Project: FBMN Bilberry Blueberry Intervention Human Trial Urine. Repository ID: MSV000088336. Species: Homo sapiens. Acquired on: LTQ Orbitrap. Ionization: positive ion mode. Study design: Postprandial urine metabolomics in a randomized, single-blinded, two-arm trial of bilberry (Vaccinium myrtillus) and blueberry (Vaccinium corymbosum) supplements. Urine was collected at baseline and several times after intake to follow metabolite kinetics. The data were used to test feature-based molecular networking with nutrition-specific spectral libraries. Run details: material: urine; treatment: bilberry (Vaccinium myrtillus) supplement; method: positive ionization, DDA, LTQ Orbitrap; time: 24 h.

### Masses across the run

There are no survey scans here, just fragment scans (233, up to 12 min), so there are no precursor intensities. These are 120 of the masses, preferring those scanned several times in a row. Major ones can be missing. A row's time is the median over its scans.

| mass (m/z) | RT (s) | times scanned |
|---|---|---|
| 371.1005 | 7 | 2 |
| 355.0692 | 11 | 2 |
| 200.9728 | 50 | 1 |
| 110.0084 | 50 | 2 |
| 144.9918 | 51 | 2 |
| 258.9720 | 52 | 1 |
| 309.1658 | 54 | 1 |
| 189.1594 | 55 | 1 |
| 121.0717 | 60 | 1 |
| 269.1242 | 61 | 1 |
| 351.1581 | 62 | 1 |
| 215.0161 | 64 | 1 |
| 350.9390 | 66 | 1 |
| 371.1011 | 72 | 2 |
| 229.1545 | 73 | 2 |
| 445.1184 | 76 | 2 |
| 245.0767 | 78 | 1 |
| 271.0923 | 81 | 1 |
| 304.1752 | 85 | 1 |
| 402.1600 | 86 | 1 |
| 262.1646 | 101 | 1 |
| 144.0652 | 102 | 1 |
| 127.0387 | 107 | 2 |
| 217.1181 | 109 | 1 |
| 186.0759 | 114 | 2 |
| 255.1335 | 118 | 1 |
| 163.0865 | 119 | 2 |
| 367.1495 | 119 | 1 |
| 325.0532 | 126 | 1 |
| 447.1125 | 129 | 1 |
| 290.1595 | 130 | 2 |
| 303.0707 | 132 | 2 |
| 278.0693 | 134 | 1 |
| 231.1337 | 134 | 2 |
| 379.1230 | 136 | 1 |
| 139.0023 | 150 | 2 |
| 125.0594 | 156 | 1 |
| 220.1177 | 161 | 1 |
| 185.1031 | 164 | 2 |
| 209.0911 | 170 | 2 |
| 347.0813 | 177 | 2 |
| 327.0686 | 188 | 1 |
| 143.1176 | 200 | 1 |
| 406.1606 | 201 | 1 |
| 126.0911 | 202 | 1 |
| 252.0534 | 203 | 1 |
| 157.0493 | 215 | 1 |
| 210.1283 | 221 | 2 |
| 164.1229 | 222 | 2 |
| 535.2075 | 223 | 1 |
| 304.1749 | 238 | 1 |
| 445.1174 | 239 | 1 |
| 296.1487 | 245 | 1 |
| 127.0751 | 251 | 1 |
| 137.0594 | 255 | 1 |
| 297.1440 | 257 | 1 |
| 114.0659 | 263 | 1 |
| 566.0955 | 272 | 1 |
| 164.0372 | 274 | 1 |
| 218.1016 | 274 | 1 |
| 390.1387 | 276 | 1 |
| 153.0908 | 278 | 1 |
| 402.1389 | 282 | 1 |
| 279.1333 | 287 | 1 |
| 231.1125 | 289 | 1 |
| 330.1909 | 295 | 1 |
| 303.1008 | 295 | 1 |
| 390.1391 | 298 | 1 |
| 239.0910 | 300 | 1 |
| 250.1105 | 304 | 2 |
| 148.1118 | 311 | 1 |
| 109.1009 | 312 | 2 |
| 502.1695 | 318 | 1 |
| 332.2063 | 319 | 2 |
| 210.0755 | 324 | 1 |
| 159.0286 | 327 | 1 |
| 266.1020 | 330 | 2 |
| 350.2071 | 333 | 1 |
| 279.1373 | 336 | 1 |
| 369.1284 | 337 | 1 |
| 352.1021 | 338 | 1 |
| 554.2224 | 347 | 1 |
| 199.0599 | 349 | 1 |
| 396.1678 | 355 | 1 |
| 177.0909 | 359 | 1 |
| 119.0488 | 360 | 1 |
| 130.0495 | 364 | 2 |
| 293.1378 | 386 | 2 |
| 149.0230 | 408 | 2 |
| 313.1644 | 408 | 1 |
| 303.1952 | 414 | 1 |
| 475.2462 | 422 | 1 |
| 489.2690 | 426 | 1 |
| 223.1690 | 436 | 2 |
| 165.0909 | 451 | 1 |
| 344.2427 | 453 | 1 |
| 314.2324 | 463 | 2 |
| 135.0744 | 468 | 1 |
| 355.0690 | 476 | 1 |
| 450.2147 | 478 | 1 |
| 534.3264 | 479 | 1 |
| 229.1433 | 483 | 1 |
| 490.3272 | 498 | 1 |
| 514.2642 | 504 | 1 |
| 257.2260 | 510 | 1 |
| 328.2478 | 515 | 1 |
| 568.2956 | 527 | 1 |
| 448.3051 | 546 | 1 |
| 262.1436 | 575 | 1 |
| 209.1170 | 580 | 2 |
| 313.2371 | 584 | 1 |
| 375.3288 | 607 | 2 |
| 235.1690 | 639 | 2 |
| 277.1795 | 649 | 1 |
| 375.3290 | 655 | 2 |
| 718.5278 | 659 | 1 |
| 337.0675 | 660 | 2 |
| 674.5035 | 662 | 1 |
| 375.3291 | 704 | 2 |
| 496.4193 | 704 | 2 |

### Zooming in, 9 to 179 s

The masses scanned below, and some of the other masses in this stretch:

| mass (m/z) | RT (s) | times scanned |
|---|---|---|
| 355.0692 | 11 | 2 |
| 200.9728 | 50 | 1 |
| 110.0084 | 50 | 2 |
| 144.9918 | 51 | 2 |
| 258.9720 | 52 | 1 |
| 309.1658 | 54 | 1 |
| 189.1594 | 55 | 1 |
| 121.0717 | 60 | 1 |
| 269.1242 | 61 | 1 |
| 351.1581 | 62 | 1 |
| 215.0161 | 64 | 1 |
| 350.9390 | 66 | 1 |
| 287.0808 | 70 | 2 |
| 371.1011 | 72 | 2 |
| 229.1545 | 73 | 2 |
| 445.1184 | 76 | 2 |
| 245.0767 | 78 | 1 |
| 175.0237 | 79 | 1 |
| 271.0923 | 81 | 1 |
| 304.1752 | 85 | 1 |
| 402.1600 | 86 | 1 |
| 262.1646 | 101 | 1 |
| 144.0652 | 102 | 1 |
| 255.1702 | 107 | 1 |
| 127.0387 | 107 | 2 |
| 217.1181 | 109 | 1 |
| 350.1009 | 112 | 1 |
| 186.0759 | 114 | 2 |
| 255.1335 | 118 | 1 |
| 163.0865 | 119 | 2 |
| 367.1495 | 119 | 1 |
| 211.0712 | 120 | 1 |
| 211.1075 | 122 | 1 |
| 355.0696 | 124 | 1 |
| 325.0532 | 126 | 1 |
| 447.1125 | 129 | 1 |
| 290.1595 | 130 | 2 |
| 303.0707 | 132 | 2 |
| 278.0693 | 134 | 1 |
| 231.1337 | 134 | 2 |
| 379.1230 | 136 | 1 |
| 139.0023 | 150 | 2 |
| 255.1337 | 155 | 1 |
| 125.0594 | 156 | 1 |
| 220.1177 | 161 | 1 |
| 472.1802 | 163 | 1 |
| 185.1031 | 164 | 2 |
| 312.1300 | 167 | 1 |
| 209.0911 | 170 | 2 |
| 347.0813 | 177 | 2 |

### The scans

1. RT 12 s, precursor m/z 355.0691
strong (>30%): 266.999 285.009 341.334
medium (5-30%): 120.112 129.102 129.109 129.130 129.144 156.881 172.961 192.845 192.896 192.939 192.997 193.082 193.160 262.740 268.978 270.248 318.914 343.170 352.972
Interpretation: Reads as siloxane background ion. A better scan would help confirm this.

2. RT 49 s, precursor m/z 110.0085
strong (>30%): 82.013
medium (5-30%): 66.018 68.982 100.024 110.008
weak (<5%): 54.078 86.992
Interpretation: Likely magnesium adduct ion: MgC3H4NO2+.

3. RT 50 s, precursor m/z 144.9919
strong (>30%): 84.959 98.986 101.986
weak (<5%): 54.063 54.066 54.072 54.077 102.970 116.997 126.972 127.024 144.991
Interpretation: Reads as inorganic or metal-containing ion.

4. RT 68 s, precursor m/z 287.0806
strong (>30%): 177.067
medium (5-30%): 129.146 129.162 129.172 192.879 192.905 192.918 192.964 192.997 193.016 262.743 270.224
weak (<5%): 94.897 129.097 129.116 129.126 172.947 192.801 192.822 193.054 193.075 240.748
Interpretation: Ion formula probably C9H21O6P2+. A better scan would help confirm this.
Candidates for C9H20O6P2 [M+H]+, with the chance of each:
- CCC1(COP(C)(=O)OC)COP(C)(=O)OC1 0.29
- other 0.71
Peak formulas, by exact mass:
- 177.067 C7H14O3P+

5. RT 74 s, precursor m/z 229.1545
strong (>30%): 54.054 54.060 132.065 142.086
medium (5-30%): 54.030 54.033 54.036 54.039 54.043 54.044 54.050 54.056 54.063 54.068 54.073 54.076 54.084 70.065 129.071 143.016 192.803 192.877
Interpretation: Ion formula probably C11H21N2O3+. Much of the strong signal is not assigned to this ion.

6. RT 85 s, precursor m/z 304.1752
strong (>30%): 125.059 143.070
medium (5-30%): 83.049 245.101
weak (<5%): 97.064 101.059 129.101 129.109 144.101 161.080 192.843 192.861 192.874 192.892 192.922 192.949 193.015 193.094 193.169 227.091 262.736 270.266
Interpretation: Composition C14H26NO6+; not identified further.
Peak formulas, by exact mass:
- 83.049 C5H7O+
- 125.059 C7H9O2+
- 143.070 C7H11O3+
- 245.101 C11H17O6+

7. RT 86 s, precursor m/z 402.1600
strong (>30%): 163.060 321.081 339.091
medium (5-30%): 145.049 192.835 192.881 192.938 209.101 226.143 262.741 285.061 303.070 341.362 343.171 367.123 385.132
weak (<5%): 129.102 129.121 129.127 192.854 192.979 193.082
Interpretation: Composition C14H28NO12+; not identified further.
Peak formulas, by exact mass:
- 129.127 C8H17O+
- 145.049 C6H9O4+
- 163.060 C6H11O5+
- 209.101 C8H17O6+
- 226.143 C12H20NO3+
- 285.061 C12H13O8+
- 303.070 C12H15O9+
- 321.081 C12H17O10+
- 339.091 C12H19O11+
- 367.123 C14H23O11+
- 385.132 C14H25O12+

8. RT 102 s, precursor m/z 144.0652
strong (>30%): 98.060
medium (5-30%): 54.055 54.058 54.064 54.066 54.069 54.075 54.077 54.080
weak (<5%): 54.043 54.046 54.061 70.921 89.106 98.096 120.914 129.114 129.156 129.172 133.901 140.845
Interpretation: C6H10NO3+; most likely C6H9NO3 as [M+H]+. No structure assigned.
Peak formulas, by exact mass:
- 98.060 C5H8NO+

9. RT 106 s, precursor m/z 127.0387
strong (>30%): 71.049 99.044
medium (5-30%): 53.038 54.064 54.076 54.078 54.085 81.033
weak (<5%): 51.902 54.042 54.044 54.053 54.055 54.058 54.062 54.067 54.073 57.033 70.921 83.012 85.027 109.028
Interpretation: Composition C6H7O3+; not identified further.
Peak formulas, by exact mass:
- 53.038 C4H5+
- 71.049 C4H7O+
- 81.033 C5H5O+
- 99.044 C5H7O2+

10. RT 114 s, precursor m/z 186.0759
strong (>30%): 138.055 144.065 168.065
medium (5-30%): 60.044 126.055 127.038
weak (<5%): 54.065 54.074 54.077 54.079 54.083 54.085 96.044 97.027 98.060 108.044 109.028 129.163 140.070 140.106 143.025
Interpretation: Composition C8H12NO4+; not identified further. Class: Organooxygen compounds.
Peak formulas, by exact mass:
- 60.044 C2H6NO+
- 108.044 C6H6NO+
- 126.055 C6H8NO2+
- 127.038 C6H7O3+
- 138.055 C7H8NO2+
- 144.065 C6H10NO3+
- 168.065 C8H10NO3+

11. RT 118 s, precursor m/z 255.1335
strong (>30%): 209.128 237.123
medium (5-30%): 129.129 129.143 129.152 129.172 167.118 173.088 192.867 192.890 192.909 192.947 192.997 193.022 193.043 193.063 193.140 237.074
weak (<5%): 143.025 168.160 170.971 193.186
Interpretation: C12H19N2O4+; most likely C12H18N2O4 as [M+H]+. No structure assigned.
Peak formulas, by exact mass:
- 167.118 C9H15N2O+
- 209.128 C11H17N2O2+
- 237.123 C12H17N2O3+

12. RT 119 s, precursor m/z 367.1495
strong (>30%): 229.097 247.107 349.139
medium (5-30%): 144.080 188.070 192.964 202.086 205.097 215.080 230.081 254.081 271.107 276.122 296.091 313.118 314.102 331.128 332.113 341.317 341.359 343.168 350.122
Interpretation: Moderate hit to Tryptophan 2-C-mannoside, C1(c2[nH]c3ccccc3c2CC(N)C(=O)O)OC(CO)C(O)C(O)C1O; C17H22N2O7 as [M+H]+. The formula is firmer than the structure. Compound class: Organoheterocyclic compounds / Indoles and derivatives.
Peak formulas, by exact mass:
- 144.080 C10H10N+
- 205.097 C11H13N2O2+
- 229.097 C13H13N2O2+
- 230.081 C13H12NO3+
- 247.107 C13H15N2O3+
- 331.128 C17H19N2O5+
- 332.113 C17H18NO6+
- 349.139 C17H21N2O6+
- 350.122 C17H20NO7+

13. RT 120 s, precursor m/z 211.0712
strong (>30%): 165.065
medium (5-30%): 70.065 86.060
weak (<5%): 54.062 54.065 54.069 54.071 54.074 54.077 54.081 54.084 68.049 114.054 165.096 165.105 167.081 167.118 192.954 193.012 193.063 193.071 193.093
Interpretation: C9H11N2O4+; most likely C9H10N2O4 as [M+H]+. No structure assigned.
Peak formulas, by exact mass:
- 70.065 C4H8N+
- 86.060 C4H8NO+
- 165.065 C8H9N2O2+

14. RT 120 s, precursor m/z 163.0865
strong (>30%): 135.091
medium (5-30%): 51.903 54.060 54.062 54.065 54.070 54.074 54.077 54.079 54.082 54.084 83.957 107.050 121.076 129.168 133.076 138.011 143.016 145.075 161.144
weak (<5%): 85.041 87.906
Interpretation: Composition C9H11N2O+; not identified further.
Peak formulas, by exact mass:
- 121.076 C7H9N2+
- 133.076 C8H9N2+
- 135.091 C8H11N2+
- 145.075 C9H9N2+

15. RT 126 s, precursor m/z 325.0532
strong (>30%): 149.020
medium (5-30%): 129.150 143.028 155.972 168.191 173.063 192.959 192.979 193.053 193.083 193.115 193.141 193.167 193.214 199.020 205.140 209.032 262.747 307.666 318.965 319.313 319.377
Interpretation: Ion formula probably C12H14NaO9+. A better scan would help confirm this.
Peak formulas, by exact mass:
- 149.020 C6H6NaO3+
- 193.083 C9H14NaO3+

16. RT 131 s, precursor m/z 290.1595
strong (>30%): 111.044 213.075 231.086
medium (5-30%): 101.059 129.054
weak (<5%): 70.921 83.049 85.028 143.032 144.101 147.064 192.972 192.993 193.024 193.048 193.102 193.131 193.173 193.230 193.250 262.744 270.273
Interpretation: Composition C13H24NO6+; not identified further. Class: Fatty Acyls.
Peak formulas, by exact mass:
- 85.028 C4H5O2+
- 101.059 C5H9O2+
- 111.044 C6H7O2+
- 129.054 C6H9O3+
- 213.075 C10H13O5+
- 231.086 C10H15O6+

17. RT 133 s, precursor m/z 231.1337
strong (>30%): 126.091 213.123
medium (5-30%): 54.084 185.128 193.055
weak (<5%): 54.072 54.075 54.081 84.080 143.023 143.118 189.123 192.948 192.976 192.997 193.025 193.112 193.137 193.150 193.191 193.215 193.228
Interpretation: C10H19N2O4+; most likely C10H18N2O4 as [M+H]+. No structure assigned. Class: Carboxylic acids and derivatives. A better scan would help confirm this.
Candidates for C10H18N2O4 [M+H]+, with the chance of each:
- N,N'-Diacetyl-lysine, CC(=O)NCCCCC(NC(C)=O)C(=O)O 0.41
- other 0.59
Peak formulas, by exact mass:
- 84.080 C5H10N+
- 126.091 C7H12NO+
- 185.128 C9H17N2O2+
- 213.123 C10H17N2O3+

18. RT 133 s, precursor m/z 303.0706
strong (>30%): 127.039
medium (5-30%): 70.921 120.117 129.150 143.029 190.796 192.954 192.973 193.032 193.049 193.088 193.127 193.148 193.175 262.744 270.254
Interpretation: Ion formula probably C12H15O9+. Another ion of the same compound would help confirm this.
Peak formulas, by exact mass:
- 127.039 C6H7O3+
- 193.049 C10H9O4+

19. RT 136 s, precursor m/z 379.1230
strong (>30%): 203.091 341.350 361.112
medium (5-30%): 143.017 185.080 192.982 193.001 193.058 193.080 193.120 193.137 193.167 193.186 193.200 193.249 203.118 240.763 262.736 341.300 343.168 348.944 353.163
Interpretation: Likely mefloquine, OC(c1cc(C(F)(F)F)nc2c(C(F)(F)F)cccc12)C1CCCCN1 (C17H16F6N2O, [M+H]+). Class: Quinolines and derivatives.
Candidates for C17H16F6N2O [M+H]+, with the chance of each:
- mefloquine, OC(c1cc(C(F)(F)F)nc2c(C(F)(F)F)cccc12)C1CCCCN1 0.78
- other 0.22
Peak formulas, by exact mass:
- 193.120 C10H16F3+
- 203.091 C10H12F3N+•
- 203.118 C12H15N2O+
- 361.112 C17H15F6N2+

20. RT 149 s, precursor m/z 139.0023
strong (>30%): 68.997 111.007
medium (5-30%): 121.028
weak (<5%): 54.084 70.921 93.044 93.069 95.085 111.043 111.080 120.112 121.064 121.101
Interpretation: Ion formula probably C6H3O4+.
Candidates, with the chance of each:
- 3-hydroxy-7-oxabicyclo[4.1.0]hepta-1(6),3-diene-2,5-dione, O=c1cc(O)c(=O)c2oc1=2 as [M+H]+ 0.06
- cyclohex-5-ene-1,2,3,4-tetrone, O=c1ccc(=O)c(=O)c1=O as [M+H]+ 0.05
- 2,5-Furandicarboxylic acid, O=C(O)c1ccc(C(=O)O)o1 as [M+H-H2O]+ 0.04
- other 0.85
Peak formulas, by exact mass:
- 68.997 C3HO2+
- 111.007 C5H3O3+

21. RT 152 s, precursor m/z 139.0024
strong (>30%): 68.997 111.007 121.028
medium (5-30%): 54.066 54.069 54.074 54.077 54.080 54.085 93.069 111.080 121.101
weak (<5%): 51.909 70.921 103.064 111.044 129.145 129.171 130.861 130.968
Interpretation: Ion formula probably C6H3O4+. The call may need more than this one scan. Much of the strong signal is not assigned to this ion.

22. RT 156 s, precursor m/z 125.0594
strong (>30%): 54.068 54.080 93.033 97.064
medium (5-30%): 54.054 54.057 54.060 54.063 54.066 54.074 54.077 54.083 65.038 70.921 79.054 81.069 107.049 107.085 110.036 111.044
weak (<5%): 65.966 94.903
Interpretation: C7H9O2+; most likely C7H8O2 as [M+H]+. No structure assigned.
Peak formulas, by exact mass:
- 65.038 C5H5+
- 79.054 C6H7+
- 81.069 C6H9+
- 93.033 C6H5O+
- 97.064 C6H9O+
- 107.049 C7H7O+
- 110.036 C6H6O2+•
- 111.044 C6H7O2+

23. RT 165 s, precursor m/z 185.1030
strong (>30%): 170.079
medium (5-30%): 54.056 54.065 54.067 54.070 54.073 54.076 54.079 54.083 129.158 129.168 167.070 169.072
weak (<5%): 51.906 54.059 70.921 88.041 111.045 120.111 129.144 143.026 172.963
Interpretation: C7H13N4O2+; most likely C7H12N4O2 as [M+H]+. No structure assigned. Much of the strong signal is not assigned to this ion.

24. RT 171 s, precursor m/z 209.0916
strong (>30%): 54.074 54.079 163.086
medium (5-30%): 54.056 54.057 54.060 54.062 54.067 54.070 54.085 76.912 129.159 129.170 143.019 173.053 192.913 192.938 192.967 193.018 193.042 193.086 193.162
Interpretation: C10H13N2O3+; most likely C10H12N2O3 as [M+H]+. No structure assigned. Much of the strong signal is not assigned to this ion.

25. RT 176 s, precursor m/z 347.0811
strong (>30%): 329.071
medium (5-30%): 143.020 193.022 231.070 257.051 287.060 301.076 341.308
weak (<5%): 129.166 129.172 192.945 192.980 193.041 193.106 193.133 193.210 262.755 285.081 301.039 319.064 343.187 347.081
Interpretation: Losses from the precursor: H2O to 329.071, CH2O2 to 301.076. Formula: undetermined. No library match.

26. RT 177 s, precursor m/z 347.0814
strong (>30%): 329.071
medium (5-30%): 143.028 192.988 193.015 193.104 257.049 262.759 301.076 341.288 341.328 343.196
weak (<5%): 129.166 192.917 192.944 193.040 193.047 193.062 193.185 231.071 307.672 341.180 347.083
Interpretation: Losses from the precursor: H2O to 329.071, CH2O2 to 301.076. Formula: undetermined. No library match.

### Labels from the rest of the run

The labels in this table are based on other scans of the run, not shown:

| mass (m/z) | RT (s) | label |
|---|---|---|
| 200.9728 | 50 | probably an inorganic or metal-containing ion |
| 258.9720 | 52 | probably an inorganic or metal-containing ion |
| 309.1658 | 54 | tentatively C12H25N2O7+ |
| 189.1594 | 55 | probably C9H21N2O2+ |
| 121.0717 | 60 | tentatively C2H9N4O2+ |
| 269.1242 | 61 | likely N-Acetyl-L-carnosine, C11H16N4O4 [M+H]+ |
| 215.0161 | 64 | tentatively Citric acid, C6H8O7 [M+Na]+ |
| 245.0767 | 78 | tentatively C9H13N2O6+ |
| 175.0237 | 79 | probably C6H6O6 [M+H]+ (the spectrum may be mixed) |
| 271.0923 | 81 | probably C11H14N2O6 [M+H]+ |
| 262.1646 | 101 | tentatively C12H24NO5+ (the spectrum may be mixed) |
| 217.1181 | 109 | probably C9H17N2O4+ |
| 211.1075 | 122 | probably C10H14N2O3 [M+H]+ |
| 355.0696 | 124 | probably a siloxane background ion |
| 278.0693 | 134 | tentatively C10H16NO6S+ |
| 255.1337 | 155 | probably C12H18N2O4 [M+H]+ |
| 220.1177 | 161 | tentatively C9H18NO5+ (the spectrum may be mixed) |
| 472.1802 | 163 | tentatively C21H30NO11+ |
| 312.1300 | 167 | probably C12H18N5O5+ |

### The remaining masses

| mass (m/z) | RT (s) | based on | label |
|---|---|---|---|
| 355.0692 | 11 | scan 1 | probably a siloxane background ion |
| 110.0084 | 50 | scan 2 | probably a magnesium adduct ion |
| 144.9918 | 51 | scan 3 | probably an inorganic or metal-containing ion |
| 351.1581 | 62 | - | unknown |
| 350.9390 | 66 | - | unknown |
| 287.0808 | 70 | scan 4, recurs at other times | tentatively C9H21O6P2+ (perhaps background, or a peak's tail) |
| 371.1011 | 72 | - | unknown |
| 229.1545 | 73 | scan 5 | tentatively C11H21N2O3+ (the spectrum may be mixed) |
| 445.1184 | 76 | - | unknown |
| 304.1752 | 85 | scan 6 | C14H26NO6+ |
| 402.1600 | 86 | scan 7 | C14H28NO12+ |
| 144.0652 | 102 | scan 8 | probably C6H9NO3 [M+H]+ |
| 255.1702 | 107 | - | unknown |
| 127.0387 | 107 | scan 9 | C6H7O3+ |
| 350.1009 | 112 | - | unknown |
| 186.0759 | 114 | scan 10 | C8H12NO4+ |
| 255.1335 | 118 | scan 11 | probably C12H18N2O4 [M+H]+ |
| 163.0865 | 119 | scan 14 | C9H11N2O+ |
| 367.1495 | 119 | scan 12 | tentatively Tryptophan 2-C-mannoside or an isomer, C17H22N2O7 [M+H]+ |
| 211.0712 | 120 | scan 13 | probably C9H10N2O4 [M+H]+ |
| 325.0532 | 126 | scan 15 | tentatively C12H14NaO9+ |
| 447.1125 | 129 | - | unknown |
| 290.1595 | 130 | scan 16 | C13H24NO6+ |
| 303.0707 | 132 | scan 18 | tentatively C12H15O9+ |
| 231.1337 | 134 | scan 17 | probably C10H18N2O4 [M+H]+ |
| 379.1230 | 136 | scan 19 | likely mefloquine, C17H16F6N2O [M+H]+ |
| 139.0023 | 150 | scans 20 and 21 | tentatively C6H3O4+ |
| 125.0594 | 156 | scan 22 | probably C7H8O2 [M+H]+ |
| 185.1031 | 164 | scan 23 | probably C7H12N4O2 [M+H]+ (the spectrum may be mixed) |
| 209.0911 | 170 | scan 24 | probably C10H12N2O3 [M+H]+ (the spectrum may be mixed) |
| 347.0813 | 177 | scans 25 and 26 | unknown |